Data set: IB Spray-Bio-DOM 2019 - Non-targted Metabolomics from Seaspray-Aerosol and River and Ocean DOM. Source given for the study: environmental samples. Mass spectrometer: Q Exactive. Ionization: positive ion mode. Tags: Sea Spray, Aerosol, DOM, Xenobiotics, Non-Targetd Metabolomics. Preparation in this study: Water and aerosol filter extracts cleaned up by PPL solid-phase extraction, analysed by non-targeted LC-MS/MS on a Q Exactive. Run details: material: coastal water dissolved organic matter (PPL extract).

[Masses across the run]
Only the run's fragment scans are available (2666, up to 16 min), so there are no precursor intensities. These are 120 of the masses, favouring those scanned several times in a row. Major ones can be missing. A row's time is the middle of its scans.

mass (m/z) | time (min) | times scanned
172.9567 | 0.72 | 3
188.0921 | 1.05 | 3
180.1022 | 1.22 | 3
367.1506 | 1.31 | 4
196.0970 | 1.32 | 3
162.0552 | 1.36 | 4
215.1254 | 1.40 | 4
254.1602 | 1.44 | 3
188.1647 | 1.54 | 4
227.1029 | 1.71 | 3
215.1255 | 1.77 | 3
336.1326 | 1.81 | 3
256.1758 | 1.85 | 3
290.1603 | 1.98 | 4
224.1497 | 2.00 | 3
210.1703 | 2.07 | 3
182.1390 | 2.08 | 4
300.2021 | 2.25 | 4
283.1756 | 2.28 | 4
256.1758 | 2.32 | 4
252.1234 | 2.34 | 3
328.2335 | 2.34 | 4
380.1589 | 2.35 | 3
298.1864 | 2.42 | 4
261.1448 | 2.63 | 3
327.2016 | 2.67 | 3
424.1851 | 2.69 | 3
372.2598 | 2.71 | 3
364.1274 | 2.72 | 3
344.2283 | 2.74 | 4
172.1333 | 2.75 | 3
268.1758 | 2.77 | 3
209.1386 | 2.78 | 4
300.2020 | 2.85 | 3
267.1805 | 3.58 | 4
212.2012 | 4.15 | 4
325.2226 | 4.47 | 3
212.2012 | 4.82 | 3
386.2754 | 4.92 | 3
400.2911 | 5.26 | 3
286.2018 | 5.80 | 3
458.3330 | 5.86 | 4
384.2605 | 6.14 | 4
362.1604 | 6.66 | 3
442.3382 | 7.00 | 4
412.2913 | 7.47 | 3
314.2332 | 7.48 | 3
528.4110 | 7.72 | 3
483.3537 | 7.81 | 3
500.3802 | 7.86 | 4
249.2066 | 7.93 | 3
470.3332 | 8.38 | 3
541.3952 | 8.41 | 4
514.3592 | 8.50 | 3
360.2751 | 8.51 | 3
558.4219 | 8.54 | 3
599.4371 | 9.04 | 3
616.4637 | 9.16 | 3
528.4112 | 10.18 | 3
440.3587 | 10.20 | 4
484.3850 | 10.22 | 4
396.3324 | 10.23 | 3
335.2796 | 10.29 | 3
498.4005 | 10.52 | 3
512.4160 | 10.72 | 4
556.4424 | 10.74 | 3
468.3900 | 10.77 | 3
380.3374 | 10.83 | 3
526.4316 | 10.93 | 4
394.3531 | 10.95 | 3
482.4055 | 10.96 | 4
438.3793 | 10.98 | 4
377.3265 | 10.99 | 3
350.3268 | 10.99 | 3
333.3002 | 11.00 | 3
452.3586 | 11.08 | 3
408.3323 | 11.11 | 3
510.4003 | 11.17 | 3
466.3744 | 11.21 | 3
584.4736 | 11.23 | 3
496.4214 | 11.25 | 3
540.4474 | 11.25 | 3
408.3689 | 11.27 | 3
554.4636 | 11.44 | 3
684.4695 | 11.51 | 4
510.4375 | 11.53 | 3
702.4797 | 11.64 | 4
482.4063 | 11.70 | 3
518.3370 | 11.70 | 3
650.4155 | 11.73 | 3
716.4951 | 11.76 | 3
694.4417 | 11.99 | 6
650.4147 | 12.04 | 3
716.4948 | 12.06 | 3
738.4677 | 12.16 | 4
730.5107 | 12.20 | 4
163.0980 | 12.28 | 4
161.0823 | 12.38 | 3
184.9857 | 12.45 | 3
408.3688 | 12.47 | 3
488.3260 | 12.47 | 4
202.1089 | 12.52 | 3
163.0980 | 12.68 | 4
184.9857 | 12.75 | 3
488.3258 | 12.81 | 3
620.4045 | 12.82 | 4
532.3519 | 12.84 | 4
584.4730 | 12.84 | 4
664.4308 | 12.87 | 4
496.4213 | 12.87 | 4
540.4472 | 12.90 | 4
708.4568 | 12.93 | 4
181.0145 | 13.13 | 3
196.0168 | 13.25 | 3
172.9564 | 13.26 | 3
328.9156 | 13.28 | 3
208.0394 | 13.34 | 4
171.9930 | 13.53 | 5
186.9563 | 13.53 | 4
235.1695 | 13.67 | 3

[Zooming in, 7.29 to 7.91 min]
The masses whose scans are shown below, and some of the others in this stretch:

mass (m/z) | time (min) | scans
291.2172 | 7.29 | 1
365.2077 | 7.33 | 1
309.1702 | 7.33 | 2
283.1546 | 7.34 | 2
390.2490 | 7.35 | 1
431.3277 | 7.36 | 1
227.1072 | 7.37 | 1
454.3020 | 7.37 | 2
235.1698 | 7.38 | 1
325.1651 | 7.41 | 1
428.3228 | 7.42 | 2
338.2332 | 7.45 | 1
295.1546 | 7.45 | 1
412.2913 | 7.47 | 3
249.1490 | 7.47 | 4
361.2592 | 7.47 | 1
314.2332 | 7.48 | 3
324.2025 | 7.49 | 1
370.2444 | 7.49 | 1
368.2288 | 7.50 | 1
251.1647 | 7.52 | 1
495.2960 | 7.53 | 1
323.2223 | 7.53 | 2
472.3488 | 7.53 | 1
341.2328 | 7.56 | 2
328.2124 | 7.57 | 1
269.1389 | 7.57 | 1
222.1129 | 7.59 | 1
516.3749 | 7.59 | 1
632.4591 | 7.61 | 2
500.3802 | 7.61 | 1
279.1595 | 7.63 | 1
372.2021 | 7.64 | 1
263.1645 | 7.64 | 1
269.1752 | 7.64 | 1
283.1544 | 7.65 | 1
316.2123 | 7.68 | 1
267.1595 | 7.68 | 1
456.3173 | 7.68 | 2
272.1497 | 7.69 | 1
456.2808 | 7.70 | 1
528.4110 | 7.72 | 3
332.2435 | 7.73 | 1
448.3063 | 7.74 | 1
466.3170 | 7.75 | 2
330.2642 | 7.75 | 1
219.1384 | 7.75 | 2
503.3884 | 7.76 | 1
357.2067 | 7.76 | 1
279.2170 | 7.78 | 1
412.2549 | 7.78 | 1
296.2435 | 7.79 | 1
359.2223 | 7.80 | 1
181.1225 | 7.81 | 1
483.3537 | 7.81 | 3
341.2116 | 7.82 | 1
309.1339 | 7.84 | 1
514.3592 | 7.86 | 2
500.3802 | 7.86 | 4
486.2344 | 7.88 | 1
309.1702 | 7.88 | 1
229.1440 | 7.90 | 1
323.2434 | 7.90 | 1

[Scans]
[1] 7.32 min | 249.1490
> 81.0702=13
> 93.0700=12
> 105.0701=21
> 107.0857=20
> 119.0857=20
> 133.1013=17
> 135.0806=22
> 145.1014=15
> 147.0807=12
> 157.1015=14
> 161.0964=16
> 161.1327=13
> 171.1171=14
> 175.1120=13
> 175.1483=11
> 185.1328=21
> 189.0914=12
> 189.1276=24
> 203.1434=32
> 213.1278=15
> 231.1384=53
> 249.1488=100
Ion formula C15H21O3+; adduct and structure open. Estimated probability 1.00.
Fragment ions:
81.0702 C6H9+ loss of C9H12O3
93.0700 C7H9+ loss of C8H12O3
105.0701 C8H9+ loss of C7H12O3
107.0857 C8H11+ loss of C7H10O3
119.0857 C9H11+ loss of C6H10O3
133.1013 C10H13+ loss of C5H8O3
135.0806 C9H11O+ loss of C6H10O2
145.1014 C11H13+ loss of C4H8O3
147.0807 C10H11O+ loss of C5H10O2
157.1015 C12H13+ loss of C3H8O3
161.0964 C11H13O+ loss of C4H8O2
161.1327 C12H17+ loss of C3H4O3
171.1171 C13H15+ loss of C2H6O3
175.1120 C12H15O+ loss of C3H6O2
175.1483 C13H19+ loss of C2H2O3
185.1328 C14H17+ loss of CH2O2 + H2O
189.0914 C12H13O2+ loss of C3H8O
189.1276 C13H17O+ loss of C2H4O2
203.1434 C14H19O+ loss of CH2O2
213.1278 C15H17O+ loss of 2 H2O
231.1384 C15H19O2+ loss of H2O
249.1488 precursor

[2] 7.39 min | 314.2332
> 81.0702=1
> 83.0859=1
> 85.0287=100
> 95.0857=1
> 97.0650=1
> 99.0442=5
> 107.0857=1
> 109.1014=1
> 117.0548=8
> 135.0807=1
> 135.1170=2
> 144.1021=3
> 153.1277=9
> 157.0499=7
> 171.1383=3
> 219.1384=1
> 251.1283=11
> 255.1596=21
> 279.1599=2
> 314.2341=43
Fragments are those of a acylcarnitine. Mass fits CAR 10:1, C17H31NO4, as [M+H]+. Double-bond position and branching are not determined.
Fragment ions:
85.0287 C4H5O2+
99.0442 C5H7O2+
117.0548 C5H9O3+ loss of C12H23NO
153.1277 C10H17O+ loss of C7H15NO3
157.0499 C7H9O4+ loss of C10H23N
255.1596 C14H23O4+ loss of C3H9N
314.2341 precursor

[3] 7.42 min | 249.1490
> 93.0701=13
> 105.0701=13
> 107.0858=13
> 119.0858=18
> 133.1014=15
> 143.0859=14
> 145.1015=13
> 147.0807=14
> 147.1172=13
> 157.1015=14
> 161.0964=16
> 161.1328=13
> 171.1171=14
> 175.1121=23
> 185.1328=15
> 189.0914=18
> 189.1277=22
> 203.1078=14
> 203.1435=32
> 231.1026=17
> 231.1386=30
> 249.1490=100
Ion formula C15H21O3+; adduct and structure open. Estimated probability 1.00.
Fragment ions:
93.0701 C7H9+ loss of C8H12O3
105.0701 C8H9+ loss of C7H12O3
107.0858 C8H11+ loss of C7H10O3
119.0858 C9H11+ loss of C6H10O3
133.1014 C10H13+ loss of C5H8O3
143.0859 C11H11+ loss of C4H10O3
145.1015 C11H13+ loss of C4H8O3
147.0807 C10H11O+ loss of C5H10O2
147.1172 C11H15+ loss of C4H6O3
157.1015 C12H13+ loss of C3H8O3
161.0964 C11H13O+ loss of C4H8O2
161.1328 C12H17+ loss of C3H4O3
171.1171 C13H15+ loss of C2H6O3
175.1121 C12H15O+ loss of C3H6O2
185.1328 C14H17+ loss of CH2O2 + H2O
189.0914 C12H13O2+ loss of C3H8O
189.1277 C13H17O+ loss of C2H4O2
203.1078 C13H15O2+ loss of C2H6O
203.1435 C14H19O+ loss of CH2O2
231.1386 C15H19O2+ loss of H2O
249.1490 precursor

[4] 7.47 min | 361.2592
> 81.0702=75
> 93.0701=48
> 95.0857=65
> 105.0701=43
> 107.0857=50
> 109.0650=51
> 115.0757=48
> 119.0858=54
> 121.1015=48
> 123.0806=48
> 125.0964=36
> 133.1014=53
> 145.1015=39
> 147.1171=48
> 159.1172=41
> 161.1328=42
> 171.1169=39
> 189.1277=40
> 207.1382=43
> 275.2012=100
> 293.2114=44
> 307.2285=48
Precursor loses 3 H2O to 307.2285. By mass alone: 161.1328 C12H17+, 159.1172 C12H15+, 147.1171 C11H15+, 145.1015 C11H13+, 133.1014 C10H13+, 125.0964 C8H13O+, 123.0806 C8H11O+, 121.1015 C9H13+, 119.0858 C9H11+, 115.0757 C6H11O2+, 109.0650 C7H9O+, 107.0857 C8H11+, 105.0701 C8H9+, 95.0857 C7H11+, 93.0701 C7H9+, 81.0702 C6H9+.

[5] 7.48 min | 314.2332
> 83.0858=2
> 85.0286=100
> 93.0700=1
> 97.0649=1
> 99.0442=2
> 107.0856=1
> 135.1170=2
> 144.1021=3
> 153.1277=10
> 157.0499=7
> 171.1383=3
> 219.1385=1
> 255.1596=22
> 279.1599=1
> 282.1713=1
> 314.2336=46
Fragments are those of a acylcarnitine. Mass fits CAR 10:1, C17H31NO4, as [M+H]+.
Fragment ions:
85.0286 C4H5O2+
153.1277 C10H17O+ loss of C7H15NO3
157.0499 C7H9O4+ loss of C10H23N
255.1596 C14H23O4+ loss of C3H9N
314.2336 precursor

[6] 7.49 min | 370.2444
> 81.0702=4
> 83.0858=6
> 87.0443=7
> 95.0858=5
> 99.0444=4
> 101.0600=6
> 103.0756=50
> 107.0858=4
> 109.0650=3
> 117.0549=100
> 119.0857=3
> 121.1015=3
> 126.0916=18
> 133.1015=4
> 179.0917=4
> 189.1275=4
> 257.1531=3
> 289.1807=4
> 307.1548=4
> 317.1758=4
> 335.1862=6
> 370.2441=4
Ion formula probably C16H36NO8+. Another ion of the same compound would help confirm this. Estimated probability 0.65.
Fragment ions:
83.0858 C6H11+
87.0443 C4H7O2+
95.0858 C7H11+
101.0600 C5H9O2+
103.0756 C5H11O2+
107.0858 C8H11+
117.0549 C5H9O3+
126.0916 C7H12NO+
370.2441 precursor

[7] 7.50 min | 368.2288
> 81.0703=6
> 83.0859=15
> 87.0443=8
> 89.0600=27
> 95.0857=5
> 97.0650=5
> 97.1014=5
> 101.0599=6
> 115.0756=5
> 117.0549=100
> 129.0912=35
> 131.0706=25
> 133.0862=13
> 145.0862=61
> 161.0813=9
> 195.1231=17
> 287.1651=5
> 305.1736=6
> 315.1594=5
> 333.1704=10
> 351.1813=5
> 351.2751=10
Ion C16H34NO8+, likely [M+NH4]+ of C16H30O8; structure open. Estimated probability 0.94.
Fragment ions:
81.0703 C6H9+
83.0859 C6H11+
87.0443 C4H7O2+
89.0600 C4H9O2+
95.0857 C7H11+
97.0650 C6H9O+
97.1014 C7H13+
101.0599 C5H9O2+
115.0756 C6H11O2+
117.0549 C5H9O3+
129.0912 C7H13O2+
131.0706 C6H11O3+
133.0862 C6H13O3+
145.0862 C7H13O3+
161.0813 C7H13O4+
195.1231 C8H19O5+ loss of C8H15NO3
Candidates for C16H30O8 [M+NH4]+, with the chance of each:
CCOC(=O)CCOCCOCCOCCOCCC(=O)OCC: 0.10
none of these: 0.90

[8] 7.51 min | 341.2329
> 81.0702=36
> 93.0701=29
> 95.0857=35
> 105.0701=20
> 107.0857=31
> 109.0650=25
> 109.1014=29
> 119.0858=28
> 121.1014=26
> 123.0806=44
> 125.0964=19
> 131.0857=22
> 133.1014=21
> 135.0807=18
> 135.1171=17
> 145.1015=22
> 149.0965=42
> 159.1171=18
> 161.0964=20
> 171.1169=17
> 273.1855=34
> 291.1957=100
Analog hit: methyl (2E,4E,8E)-7,13-dihydroxy-4,8,12-trimethyltetradeca-2,4,8-trienoate | COC(=O)C=CC(C)=CCC(O)C(C)=CCCC(C)C(C)O | [M+H]+ | delta +30.0106 | +CH2O. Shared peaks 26, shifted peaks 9. So [M+H]+ of C19H32O5. The formula is firmer than the structure.
Fragment ions:
81.0702 C6H9+
93.0701 C7H9+
95.0857 C7H11+
105.0701 C8H9+
107.0857 C8H11+
109.0650 C7H9O+
109.1014 C8H13+
119.0858 C9H11+
121.1014 C9H13+
123.0806 C8H11O+
125.0964 C8H13O+
131.0857 C10H11+
133.1014 C10H13+
135.0807 C9H11O+
135.1171 C10H15+
145.1015 C11H13+
149.0965 C10H13O+ loss of C9H20O4
159.1171 C12H15+
161.0964 C11H13O+
171.1169 C13H15+
273.1855 C18H25O2+
291.1957 C18H27O3+

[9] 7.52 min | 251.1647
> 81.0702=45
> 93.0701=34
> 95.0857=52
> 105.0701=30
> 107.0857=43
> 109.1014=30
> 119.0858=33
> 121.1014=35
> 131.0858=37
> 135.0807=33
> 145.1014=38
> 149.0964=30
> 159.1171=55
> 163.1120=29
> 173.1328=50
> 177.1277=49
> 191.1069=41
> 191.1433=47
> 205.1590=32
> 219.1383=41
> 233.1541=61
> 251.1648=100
Ion formula C15H23O3+; adduct and structure open. Estimated probability 1.00.
Fragment ions:
81.0702 C6H9+ loss of C9H14O3
93.0701 C7H9+ loss of C8H14O3
95.0857 C7H11+ loss of C8H12O3
105.0701 C8H9+ loss of C7H14O3
107.0857 C8H11+ loss of C7H12O3
109.1014 C8H13+ loss of C7H10O3
119.0858 C9H11+ loss of C6H12O3
121.1014 C9H13+ loss of C6H10O3
131.0858 C10H11+ loss of C5H12O3
135.0807 C9H11O+ loss of C6H12O2
145.1014 C11H13+ loss of C4H10O3
149.0964 C10H13O+ loss of C5H10O2
159.1171 C12H15+ loss of C3H8O3
163.1120 C11H15O+ loss of C4H8O2
173.1328 C13H17+ loss of C2H6O3
177.1277 C12H17O+ loss of C3H6O2
191.1069 C12H15O2+ loss of C3H8O
191.1433 C13H19O+ loss of C2H4O2
205.1590 C14H21O+ loss of CH2O2
219.1383 C14H19O2+ loss of CH4O
233.1541 C15H21O2+ loss of H2O
251.1648 precursor

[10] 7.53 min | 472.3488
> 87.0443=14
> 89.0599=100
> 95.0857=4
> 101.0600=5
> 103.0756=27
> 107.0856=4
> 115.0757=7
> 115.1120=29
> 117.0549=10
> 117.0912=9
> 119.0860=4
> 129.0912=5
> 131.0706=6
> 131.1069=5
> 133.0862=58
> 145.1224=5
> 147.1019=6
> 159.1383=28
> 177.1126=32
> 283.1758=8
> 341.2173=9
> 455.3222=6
Ion C22H50NO9+, likely [M+NH4]+ of C22H46O9; structure open. Estimated probability 0.97. Class: Organooxygen compounds.
Fragment ions:
87.0443 C4H7O2+
89.0599 C4H9O2+
95.0857 C7H11+
101.0600 C5H9O2+
103.0756 C5H11O2+
107.0856 C8H11+
115.0757 C6H11O2+
115.1120 C7H15O+
117.0549 C5H9O3+
117.0912 C6H13O2+
119.0860 C9H11+
129.0912 C7H13O2+
131.0706 C6H11O3+
131.1069 C7H15O2+
133.0862 C6H13O3+
145.1224 C8H17O2+
147.1019 C7H15O3+
159.1383 C9H19O2+
177.1126 C8H17O4+
283.1758 C12H27O7+ loss of C10H23NO2
341.2173 C15H33O8+ loss of C7H17NO
455.3222 C22H47O9+ loss of NH3

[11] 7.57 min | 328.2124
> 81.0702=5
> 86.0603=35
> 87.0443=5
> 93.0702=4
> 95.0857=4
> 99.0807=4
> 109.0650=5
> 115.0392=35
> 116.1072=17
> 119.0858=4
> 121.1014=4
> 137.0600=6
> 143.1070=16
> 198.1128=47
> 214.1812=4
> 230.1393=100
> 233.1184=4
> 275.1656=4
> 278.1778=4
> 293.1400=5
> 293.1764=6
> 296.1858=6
Ion formula C17H30NO5+; adduct and structure open. Estimated probability 0.94.
Fragment ions:
81.0702 C6H9+
86.0603 C4H8NO+
87.0443 C4H7O2+
93.0702 C7H9+
109.0650 C7H9O+
115.0392 C5H7O3+
116.1072 C6H14NO+
121.1014 C9H13+
137.0600 C8H9O2+ loss of C9H21NO3
143.1070 C8H15O2+ loss of C9H15NO3
198.1128 C10H16NO3+ loss of C7H14O2
230.1393 C11H20NO4+ loss of C6H10O
275.1656 C17H23O3+ loss of 2 H2O + NH3
296.1858 C16H26NO4+ loss of CH4O

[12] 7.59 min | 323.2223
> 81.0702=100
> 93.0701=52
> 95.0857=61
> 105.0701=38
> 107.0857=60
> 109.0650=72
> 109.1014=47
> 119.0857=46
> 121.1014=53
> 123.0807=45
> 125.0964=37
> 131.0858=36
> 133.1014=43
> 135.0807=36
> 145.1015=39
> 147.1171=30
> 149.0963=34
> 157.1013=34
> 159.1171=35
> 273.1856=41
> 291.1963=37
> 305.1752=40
Comes out with scan 8, and the two masses fit one molecule, C19H32O5, as [M+H]+ there and [M+H-H2O]+ here. That would make the ion C19H31O4+.
Fragment ions:
81.0702 C6H9+
93.0701 C7H9+
95.0857 C7H11+
105.0701 C8H9+
107.0857 C8H11+
109.0650 C7H9O+
109.1014 C8H13+
119.0857 C9H11+
121.1014 C9H13+
123.0807 C8H11O+
125.0964 C8H13O+ loss of C11H18O3
131.0858 C10H11+ loss of C9H20O4
133.1014 C10H13+ loss of C9H18O4
135.0807 C9H11O+ loss of C10H20O3
145.1015 C11H13+ loss of C8H18O4
147.1171 C11H15+ loss of C8H16O4
149.0963 C10H13O+ loss of C9H18O3
157.1013 C12H13+
159.1171 C12H15+ loss of C7H16O4

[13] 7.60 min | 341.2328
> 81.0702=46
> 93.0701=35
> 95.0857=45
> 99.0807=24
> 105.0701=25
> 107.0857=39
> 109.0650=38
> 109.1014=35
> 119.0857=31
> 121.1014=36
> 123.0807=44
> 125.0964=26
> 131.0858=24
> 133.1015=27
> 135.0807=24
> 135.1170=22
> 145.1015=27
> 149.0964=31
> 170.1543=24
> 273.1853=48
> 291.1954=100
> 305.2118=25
Ion C19H33O5+, likely [M+H]+ of C19H32O5; structure open. Estimated probability 0.93.
Fragment ions:
81.0702 C6H9+
93.0701 C7H9+
95.0857 C7H11+
99.0807 C6H11O+
105.0701 C8H9+
107.0857 C8H11+
109.0650 C7H9O+
109.1014 C8H13+
119.0857 C9H11+
121.1014 C9H13+
123.0807 C8H11O+
125.0964 C8H13O+
131.0858 C10H11+
133.1015 C10H13+
135.0807 C9H11O+
135.1170 C10H15+
145.1015 C11H13+
149.0964 C10H13O+ loss of C9H20O4
273.1853 C18H25O2+
291.1954 C18H27O3+
305.2118 C19H29O3+ loss of 2 H2O

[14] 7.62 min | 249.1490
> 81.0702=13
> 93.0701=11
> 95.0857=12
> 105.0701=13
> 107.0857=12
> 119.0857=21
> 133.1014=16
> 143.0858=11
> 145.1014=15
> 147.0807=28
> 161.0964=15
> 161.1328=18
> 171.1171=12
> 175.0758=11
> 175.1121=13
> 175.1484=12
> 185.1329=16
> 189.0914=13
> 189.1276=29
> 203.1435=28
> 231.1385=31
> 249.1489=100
Ion formula C15H21O3+; adduct and structure open. Estimated probability 1.00.
Fragment ions:
81.0702 C6H9+ loss of C9H12O3
93.0701 C7H9+ loss of C8H12O3
95.0857 C7H11+ loss of C8H10O3
105.0701 C8H9+ loss of C7H12O3
107.0857 C8H11+ loss of C7H10O3
119.0857 C9H11+ loss of C6H10O3
133.1014 C10H13+ loss of C5H8O3
143.0858 C11H11+ loss of C4H10O3
145.1014 C11H13+ loss of C4H8O3
147.0807 C10H11O+ loss of C5H10O2
161.0964 C11H13O+ loss of C4H8O2
161.1328 C12H17+ loss of C3H4O3
171.1171 C13H15+ loss of C2H6O3
175.0758 C11H11O2+ loss of C4H10O
175.1121 C12H15O+ loss of C3H6O2
175.1484 C13H19+ loss of C2H2O3
185.1329 C14H17+ loss of CH2O2 + H2O
189.0914 C12H13O2+ loss of C3H8O
189.1276 C13H17O+ loss of C2H4O2
203.1435 C14H19O+ loss of CH2O2
231.1385 C15H19O2+ loss of H2O
249.1489 precursor

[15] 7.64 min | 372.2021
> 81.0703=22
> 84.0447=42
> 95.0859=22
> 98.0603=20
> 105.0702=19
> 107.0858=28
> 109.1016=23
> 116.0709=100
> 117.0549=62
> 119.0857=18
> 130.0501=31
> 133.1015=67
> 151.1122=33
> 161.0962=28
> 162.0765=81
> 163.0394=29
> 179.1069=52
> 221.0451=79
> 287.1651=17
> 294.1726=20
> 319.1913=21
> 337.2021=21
Ion formula probably C18H30NO7+. Estimated probability 0.63.
Fragment ions:
81.0703 C6H9+
84.0447 C4H6NO+
95.0859 C7H11+
98.0603 C5H8NO+
105.0702 C8H9+
107.0858 C8H11+
109.1016 C8H13+
116.0709 C5H10NO2+
117.0549 C5H9O3+
119.0857 C9H11+
130.0501 C5H8NO3+
133.1015 C10H13+
151.1122 C10H15O+
161.0962 C11H13O+
162.0765 C6H12NO4+
163.0394 C9H7O3+
179.1069 C11H15O2+ loss of C7H15NO5

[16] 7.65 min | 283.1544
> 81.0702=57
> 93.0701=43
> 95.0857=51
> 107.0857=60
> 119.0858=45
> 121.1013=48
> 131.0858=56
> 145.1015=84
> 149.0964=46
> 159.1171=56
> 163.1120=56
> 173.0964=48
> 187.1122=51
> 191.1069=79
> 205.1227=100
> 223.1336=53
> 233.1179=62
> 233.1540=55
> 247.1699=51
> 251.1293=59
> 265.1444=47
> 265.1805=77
Ion C15H23O5+, likely [M+H]+ of C15H22O5; structure open. Estimated probability 0.84.
Fragment ions:
81.0702 C6H9+
93.0701 C7H9+ loss of C8H14O5
95.0857 C7H11+ loss of C8H12O5
107.0857 C8H11+ loss of C7H12O5
119.0858 C9H11+ loss of C6H12O5
121.1013 C9H13+ loss of C6H10O5
131.0858 C10H11+ loss of C5H12O5
145.1015 C11H13+ loss of C4H10O5
149.0964 C10H13O+ loss of C5H10O4
159.1171 C12H15+ loss of C3H8O5
163.1120 C11H15O+ loss of C4H8O4
173.0964 C12H13O+
187.1122 C13H15O+
191.1069 C12H15O2+ loss of C3H8O3
205.1227 C13H17O2+ loss of C2H6O3
223.1336 C13H19O3+ loss of C2H4O2
233.1179 C14H17O3+
265.1444 C15H21O4+ loss of H2O

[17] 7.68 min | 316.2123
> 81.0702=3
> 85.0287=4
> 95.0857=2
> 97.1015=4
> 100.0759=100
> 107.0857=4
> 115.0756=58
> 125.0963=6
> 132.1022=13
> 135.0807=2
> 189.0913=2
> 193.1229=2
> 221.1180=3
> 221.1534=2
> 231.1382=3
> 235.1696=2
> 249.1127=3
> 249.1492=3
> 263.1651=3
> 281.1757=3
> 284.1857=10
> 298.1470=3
Ion formula C16H30NO5+; adduct and structure open. Estimated probability 1.00.
Fragment ions:
85.0287 C4H5O2+
100.0759 C5H10NO+
107.0857 C8H11+
115.0756 C6H11O2+
125.0963 C8H13O+ loss of C8H17NO4
132.1022 C6H14NO2+ loss of C10H16O3
284.1857 C15H26NO4+ loss of CH4O

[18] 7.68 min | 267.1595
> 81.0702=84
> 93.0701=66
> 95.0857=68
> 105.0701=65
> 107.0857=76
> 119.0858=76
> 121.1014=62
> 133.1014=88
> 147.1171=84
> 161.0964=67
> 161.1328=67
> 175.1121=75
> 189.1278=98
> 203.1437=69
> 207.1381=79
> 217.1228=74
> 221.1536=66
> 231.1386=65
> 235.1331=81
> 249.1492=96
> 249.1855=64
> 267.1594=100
Ion formula C15H23O4+; adduct and structure open. Estimated probability 1.00.
Fragment ions:
81.0702 C6H9+ loss of C9H14O4
93.0701 C7H9+ loss of C8H14O4
95.0857 C7H11+ loss of C8H12O4
105.0701 C8H9+ loss of C7H14O4
107.0857 C8H11+ loss of C7H12O4
119.0858 C9H11+ loss of C6H12O4
121.1014 C9H13+ loss of C6H10O4
133.1014 C10H13+ loss of C5H10O4
147.1171 C11H15+ loss of C4H8O4
161.0964 C11H13O+ loss of C4H10O3
161.1328 C12H17+ loss of C3H6O4
175.1121 C12H15O+ loss of C3H8O3
189.1278 C13H17O+ loss of C2H6O3
203.1437 C14H19O+ loss of CH2O2 + H2O
207.1381 C13H19O2+ loss of C2H4O2
217.1228 C14H17O2+
221.1536 C14H21O2+ loss of CH2O2
231.1386 C15H19O2+ loss of 2 H2O
235.1331 C14H19O3+ loss of CH4O
249.1492 C15H21O3+ loss of H2O
267.1594 precursor

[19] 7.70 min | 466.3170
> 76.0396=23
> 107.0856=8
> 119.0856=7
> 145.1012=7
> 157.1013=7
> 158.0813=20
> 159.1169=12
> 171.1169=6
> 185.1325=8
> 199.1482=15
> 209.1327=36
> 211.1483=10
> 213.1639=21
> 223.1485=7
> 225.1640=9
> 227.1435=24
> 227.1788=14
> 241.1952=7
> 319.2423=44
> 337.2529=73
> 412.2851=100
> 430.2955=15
[M+H]+ of glycocholic acid (C26H43NO6); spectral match. CC(CCC(=O)NCC(=O)O)C1CCC2C3C(O)CC4CC(O)CCC4(C)C3CC(O)C12C. Class: Lipids and lipid-like molecules > Steroids and steroid derivatives.
Fragment ions:
76.0396 C2H6NO2+
107.0856 C8H11+
119.0856 C9H11+
145.1012 C11H13+
157.1013 C12H13+
158.0813 C7H12NO3+
159.1169 C12H15+
171.1169 C13H15+
185.1325 C14H17+
199.1482 C15H19+
209.1327 C16H17+
211.1483 C16H19+
213.1639 C16H21+
223.1485 C17H19+
225.1640 C17H21+
227.1435 C16H19O+
227.1788 C17H23+
241.1952 C18H25+
319.2423 C24H31+
337.2529 C24H33O+
412.2851 C26H38NO3+ loss of 3 H2O
430.2955 C26H40NO4+ loss of 2 H2O

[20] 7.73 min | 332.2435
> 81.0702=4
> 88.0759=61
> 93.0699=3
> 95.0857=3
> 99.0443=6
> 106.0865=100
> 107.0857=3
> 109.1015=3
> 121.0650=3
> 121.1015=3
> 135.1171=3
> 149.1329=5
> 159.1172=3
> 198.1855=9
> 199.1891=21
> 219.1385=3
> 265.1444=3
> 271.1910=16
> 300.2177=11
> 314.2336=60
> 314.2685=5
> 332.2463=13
Ion C17H34NO5+, likely [M+H]+ of C17H33NO5; structure open. Estimated probability 0.98.
Fragment ions:
81.0702 C6H9+
88.0759 C4H10NO+
99.0443 C5H7O2+
106.0865 C4H12NO2+
149.1329 C11H17+
198.1855 C12H24NO+ loss of C5H10O4
271.1910 C15H27O4+ loss of C2H7NO
300.2177 C16H30NO4+ loss of CH4O
314.2336 C17H32NO4+ loss of H2O
332.2463 precursor
Candidates for C17H33NO5 [M+H]+, with the chance of each:
O=C(O)CCCCCCCCCCCC(=O)OCCNCCO (in silico): 0.16
none of these: 0.84

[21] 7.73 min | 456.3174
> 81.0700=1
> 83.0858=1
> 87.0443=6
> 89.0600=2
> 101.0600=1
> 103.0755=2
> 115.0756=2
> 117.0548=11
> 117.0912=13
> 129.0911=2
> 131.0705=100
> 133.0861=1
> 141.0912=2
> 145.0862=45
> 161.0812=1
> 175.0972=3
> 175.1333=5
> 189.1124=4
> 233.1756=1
Ion C21H46NO9+, likely [M+NH4]+ of C21H42O9; structure open. Estimated probability 0.99.
Fragment ions:
87.0443 C4H7O2+
117.0548 C5H9O3+
117.0912 C6H13O2+
131.0705 C6H11O3+
145.0862 C7H13O3+
175.1333 C9H19O3+

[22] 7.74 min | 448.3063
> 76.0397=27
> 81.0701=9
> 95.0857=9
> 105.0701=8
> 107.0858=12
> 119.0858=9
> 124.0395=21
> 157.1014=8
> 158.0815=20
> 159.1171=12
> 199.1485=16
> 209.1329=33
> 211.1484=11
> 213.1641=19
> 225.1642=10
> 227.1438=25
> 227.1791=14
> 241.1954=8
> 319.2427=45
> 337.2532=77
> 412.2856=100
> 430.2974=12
Comes out with scan 19, and the two masses fit one molecule, C26H43NO6, as [M+H]+ there and [M+H-H2O]+ here. [M+H-H2O]+, C26H43NO6, CC(CCC(=O)NCC(=O)O)C1CCC2C3C(O)CC4CC(O)CCC4(C)C3CC(O)C12C, glycocholic acid [level 2].
Fragment ions:
76.0397 C2H6NO2+
81.0701 C6H9+
95.0857 C7H11+
105.0701 C8H9+
107.0858 C8H11+
119.0858 C9H11+
157.1014 C12H13+
158.0815 C7H12NO3+
159.1171 C12H15+
199.1485 C15H19+
209.1329 C16H17+
211.1484 C16H19+
213.1641 C16H21+
225.1642 C17H21+
227.1438 C16H19O+
227.1791 C17H23+
241.1954 C18H25+
319.2427 C24H31+
337.2532 C24H33O+
412.2856 C26H38NO3+ loss of 2 H2O

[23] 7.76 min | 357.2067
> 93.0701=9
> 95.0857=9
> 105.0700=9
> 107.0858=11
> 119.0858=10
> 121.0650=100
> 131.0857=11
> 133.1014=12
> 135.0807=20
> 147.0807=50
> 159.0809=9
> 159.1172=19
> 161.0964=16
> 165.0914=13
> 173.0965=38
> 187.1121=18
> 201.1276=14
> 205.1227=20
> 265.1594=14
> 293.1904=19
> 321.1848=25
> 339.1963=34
Level 3: related to the [M+H]+ ion of 17alpha-Ethinylestradiol-3-methylether, C#CC1(O)CCC2C3CCc4cc(OC)ccc4C3CCC21C, with +CH2O2 (+46.0055 Da). (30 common, 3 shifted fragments) That gives C22H28O4 ([M+H]+). The formula is firmer than the structure.
Fragment ions:
93.0701 C7H9+
95.0857 C7H11+
105.0700 C8H9+
107.0858 C8H11+
119.0858 C9H11+
121.0650 C8H9O+
131.0857 C10H11+
133.1014 C10H13+
135.0807 C9H11O+
147.0807 C10H11O+
159.0809 C11H11O+ loss of C11H18O3
159.1172 C12H15+ loss of C10H14O4
161.0964 C11H13O+ loss of C11H16O3
165.0914 C10H13O2+ loss of C12H16O2
173.0965 C12H13O+ loss of C10H16O3
187.1121 C13H15O+ loss of C9H14O3
205.1227 C13H17O2+ loss of C9H12O2
265.1594 C19H21O+ loss of C3H8O3
293.1904 C21H25O+ loss of CH2O2 + H2O
339.1963 C22H27O3+ loss of H2O

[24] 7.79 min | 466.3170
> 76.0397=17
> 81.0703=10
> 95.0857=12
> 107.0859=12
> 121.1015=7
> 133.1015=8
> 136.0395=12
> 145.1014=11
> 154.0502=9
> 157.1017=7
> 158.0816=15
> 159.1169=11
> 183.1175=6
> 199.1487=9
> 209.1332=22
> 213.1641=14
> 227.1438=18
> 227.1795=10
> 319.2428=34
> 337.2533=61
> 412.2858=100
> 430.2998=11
C26H43NO6, seen as [M+H]+. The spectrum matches glycocholic acid, N(CC(=O)O)C(=O)CCC(C)C1CCC2C3C(O)CC4CC(O)CCC4(C)C3CC(O)C12C (MSI level 2). Stereochemistry is not determined.
Fragment ions:
76.0397 C2H6NO2+
81.0703 C6H9+
95.0857 C7H11+
107.0859 C8H11+
121.1015 C9H13+
133.1015 C10H13+
145.1014 C11H13+
157.1017 C12H13+
158.0816 C7H12NO3+
159.1169 C12H15+
183.1175 C14H15+
199.1487 C15H19+
209.1332 C16H17+
213.1641 C16H21+
227.1438 C16H19O+
227.1795 C17H23+
319.2428 C24H31+
337.2533 C24H33O+
412.2858 C26H38NO3+ loss of 3 H2O

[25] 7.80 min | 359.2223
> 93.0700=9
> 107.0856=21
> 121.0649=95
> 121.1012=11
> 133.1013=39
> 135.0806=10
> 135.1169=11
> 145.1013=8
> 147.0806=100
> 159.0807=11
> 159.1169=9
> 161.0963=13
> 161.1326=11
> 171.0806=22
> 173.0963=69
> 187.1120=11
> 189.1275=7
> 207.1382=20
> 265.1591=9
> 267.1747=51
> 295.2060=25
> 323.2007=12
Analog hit: prednisolone | CC12C=CC(=O)C=C1CCC1C2C(O)CC2(C)C1CCC2(O)C(=O)CO | [M+H-H2O]+ | delta +16.0313 | +CH4. (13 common, 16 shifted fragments) Ion formula C22H31O4+. The link is tentative.
Fragment ions:
93.0700 C7H9+
107.0856 C8H11+
121.0649 C8H9O+
121.1012 C9H13+
135.0806 C9H11O+
135.1169 C10H15+
145.1013 C11H13+
147.0806 C10H11O+
159.0807 C11H11O+
159.1169 C12H15+
161.0963 C11H13O+ loss of C11H18O3
161.1326 C12H17+ loss of C10H14O4
171.0806 C12H11O+ loss of C10H20O3
173.0963 C12H13O+ loss of C10H18O3
187.1120 C13H15O+ loss of C9H16O3
189.1275 C13H17O+ loss of C9H14O3
265.1591 C19H21O+
267.1747 C19H23O+ loss of C3H8O3
295.2060 C21H27O+ loss of CH2O2 + H2O
323.2007 C22H27O2+ loss of 2 H2O

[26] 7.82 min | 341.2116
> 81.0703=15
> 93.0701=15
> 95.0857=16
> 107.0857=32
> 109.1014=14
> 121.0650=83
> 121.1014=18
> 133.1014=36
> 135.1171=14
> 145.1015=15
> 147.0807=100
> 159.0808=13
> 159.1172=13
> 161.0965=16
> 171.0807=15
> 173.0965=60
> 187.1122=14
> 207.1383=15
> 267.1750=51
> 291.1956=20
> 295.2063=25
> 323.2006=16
Ion formula C22H29O3+; adduct and structure open. Estimated probability 1.00. Class: Steroids and steroid derivatives.
Fragment ions:
81.0703 C6H9+
93.0701 C7H9+
95.0857 C7H11+
107.0857 C8H11+
109.1014 C8H13+
121.0650 C8H9O+
121.1014 C9H13+
133.1014 C10H13+
135.1171 C10H15+
145.1015 C11H13+ loss of C11H16O3
147.0807 C10H11O+ loss of C12H18O2
159.0808 C11H11O+ loss of C11H18O2
159.1172 C12H15+ loss of C10H14O3
161.0965 C11H13O+ loss of C11H16O2
171.0807 C12H11O+ loss of C10H18O2
173.0965 C12H13O+ loss of C10H16O2
187.1122 C13H15O+ loss of C9H14O2
207.1383 C13H19O2+ loss of C9H10O
267.1750 C19H23O+ loss of C3H6O2
291.1956 C18H27O3+ loss of C4H2
295.2063 C21H27O+ loss of CH2O2
323.2006 C22H27O2+ loss of H2O

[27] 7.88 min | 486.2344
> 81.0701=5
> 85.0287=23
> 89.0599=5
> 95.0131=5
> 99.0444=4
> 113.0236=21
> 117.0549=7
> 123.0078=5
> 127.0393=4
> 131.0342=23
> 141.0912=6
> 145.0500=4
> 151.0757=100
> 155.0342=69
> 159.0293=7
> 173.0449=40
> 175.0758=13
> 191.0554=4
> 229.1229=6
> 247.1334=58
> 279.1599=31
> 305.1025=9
Ion C23H36NO10+, likely [M+NH4]+ of C23H32O10; structure open. Estimated probability 1.00. Class: Organooxygen compounds.
Fragment ions:
81.0701 C6H9+
85.0287 C4H5O2+
89.0599 C4H9O2+
95.0131 C5H3O2+
99.0444 C5H7O2+
113.0236 C5H5O3+
117.0549 C5H9O3+
127.0393 C6H7O3+
131.0342 C5H7O4+
141.0912 C8H13O2+
145.0500 C6H9O4+
151.0757 C9H11O2+
155.0342 C7H7O4+
159.0293 C6H7O5+
173.0449 C7H9O5+
175.0758 C11H11O2+
191.0554 C7H11O6+
229.1229 C15H17O2+
247.1334 C15H19O3+
279.1599 C16H23O4+
Candidates for C23H32O10 [M+NH4]+, with the chance of each:
COC(=O)CCC1(C)CCc2cc(OC3OC(C(=O)OC)C(O)C(O)C3O)c(C)c(C)c2O1 (in silico): 0.10
none of these: 0.90

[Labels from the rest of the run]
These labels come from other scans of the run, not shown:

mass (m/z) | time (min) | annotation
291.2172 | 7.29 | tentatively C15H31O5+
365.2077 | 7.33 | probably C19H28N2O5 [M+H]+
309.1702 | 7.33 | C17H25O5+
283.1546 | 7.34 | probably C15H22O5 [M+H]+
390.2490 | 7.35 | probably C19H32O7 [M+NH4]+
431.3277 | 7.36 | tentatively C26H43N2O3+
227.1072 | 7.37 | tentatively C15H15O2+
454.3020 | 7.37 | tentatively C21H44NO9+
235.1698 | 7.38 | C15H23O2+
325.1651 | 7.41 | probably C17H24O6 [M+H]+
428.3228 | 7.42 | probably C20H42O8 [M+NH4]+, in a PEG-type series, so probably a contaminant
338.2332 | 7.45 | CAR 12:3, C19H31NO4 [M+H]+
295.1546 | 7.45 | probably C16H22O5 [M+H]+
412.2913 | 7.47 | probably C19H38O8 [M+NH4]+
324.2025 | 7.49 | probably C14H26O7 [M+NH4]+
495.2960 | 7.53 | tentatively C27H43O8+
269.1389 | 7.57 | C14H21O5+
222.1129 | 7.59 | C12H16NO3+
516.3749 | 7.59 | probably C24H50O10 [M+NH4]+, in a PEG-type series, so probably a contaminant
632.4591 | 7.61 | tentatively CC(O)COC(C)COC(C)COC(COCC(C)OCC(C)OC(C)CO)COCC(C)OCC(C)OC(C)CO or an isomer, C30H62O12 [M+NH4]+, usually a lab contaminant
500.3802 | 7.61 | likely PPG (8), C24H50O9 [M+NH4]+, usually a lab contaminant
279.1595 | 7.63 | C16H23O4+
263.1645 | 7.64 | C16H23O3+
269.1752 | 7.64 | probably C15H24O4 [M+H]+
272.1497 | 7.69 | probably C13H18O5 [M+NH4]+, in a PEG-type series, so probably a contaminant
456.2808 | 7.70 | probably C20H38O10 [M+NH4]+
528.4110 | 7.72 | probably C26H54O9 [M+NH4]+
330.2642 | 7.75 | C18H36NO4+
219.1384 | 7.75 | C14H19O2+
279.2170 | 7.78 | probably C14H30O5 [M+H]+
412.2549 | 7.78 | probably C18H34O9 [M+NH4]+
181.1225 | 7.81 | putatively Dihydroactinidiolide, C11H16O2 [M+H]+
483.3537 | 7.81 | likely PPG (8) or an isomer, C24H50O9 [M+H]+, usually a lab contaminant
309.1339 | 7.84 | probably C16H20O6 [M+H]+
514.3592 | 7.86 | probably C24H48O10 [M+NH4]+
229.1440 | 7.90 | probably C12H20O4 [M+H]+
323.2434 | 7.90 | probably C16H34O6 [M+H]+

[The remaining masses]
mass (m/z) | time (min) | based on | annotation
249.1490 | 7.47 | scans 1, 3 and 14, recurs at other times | C15H21O3+ (perhaps background, or a peak's tail)
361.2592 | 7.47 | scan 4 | unknown
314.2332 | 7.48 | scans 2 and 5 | CAR 10:1, C17H31NO4 [M+H]+
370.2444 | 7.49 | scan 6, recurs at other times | tentatively C16H36NO8+ (perhaps background, or a peak's tail)
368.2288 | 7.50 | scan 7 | probably C16H30O8 [M+NH4]+
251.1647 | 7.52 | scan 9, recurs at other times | C15H23O3+ (perhaps background, or a peak's tail)
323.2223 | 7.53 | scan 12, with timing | probably [M+H-H2O]+ of the molecule that gives 341.2328 (C19H32O5)
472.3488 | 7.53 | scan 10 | probably C22H46O9 [M+NH4]+, in a PEG-type series, so probably a contaminant
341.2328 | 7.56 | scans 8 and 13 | probably C19H32O5 [M+H]+
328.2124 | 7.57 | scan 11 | C17H30NO5+
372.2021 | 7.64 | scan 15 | tentatively C18H30NO7+
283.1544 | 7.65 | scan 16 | probably C15H22O5 [M+H]+
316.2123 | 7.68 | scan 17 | C16H30NO5+
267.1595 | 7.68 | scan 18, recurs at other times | C15H23O4+ (perhaps background, or a peak's tail)
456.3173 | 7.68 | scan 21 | probably C21H42O9 [M+NH4]+
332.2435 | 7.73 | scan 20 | probably C17H33NO5 [M+H]+
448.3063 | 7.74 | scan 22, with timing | probably [M+H-H2O]+ of the molecule that gives 466.3170 (putatively glycocholic acid)
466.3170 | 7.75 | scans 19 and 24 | putatively glycocholic acid, C26H43NO6 [M+H]+
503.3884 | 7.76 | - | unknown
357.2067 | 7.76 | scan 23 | probably C22H28O4 [M+H]+
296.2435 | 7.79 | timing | probably [M+NH4]+ of the molecule that gives 279.2170 (C14H30O5)
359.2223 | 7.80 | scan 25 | C22H31O4+
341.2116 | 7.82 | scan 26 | C22H29O3+
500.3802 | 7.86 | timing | probably [M+NH4]+ of the molecule that gives 483.3537 (likely PPG (8) or an isomer), usually a lab contaminant
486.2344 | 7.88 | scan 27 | probably C23H32O10 [M+NH4]+
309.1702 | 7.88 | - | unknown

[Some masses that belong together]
- At 7.56 min, 2 masses probably come from one molecule, C19H32O5: 341.2328 [M+H]+ and 323.2223 [M+H-H2O]+.
- At 7.75 min, 2 masses probably come from one molecule, putatively glycocholic acid (C26H43NO6): 466.3170 [M+H]+ and 448.3063 [M+H-H2O]+.
- At 7.78 min, 2 masses probably come from one molecule, C14H30O5: 279.2170 [M+H]+ and 296.2435 [M+NH4]+.
- At 7.81 min, 2 masses probably come from one molecule, likely PPG (8) or an isomer (C24H50O9), usually a lab contaminant: 483.3537 [M+H]+ and 500.3802 [M+NH4]+.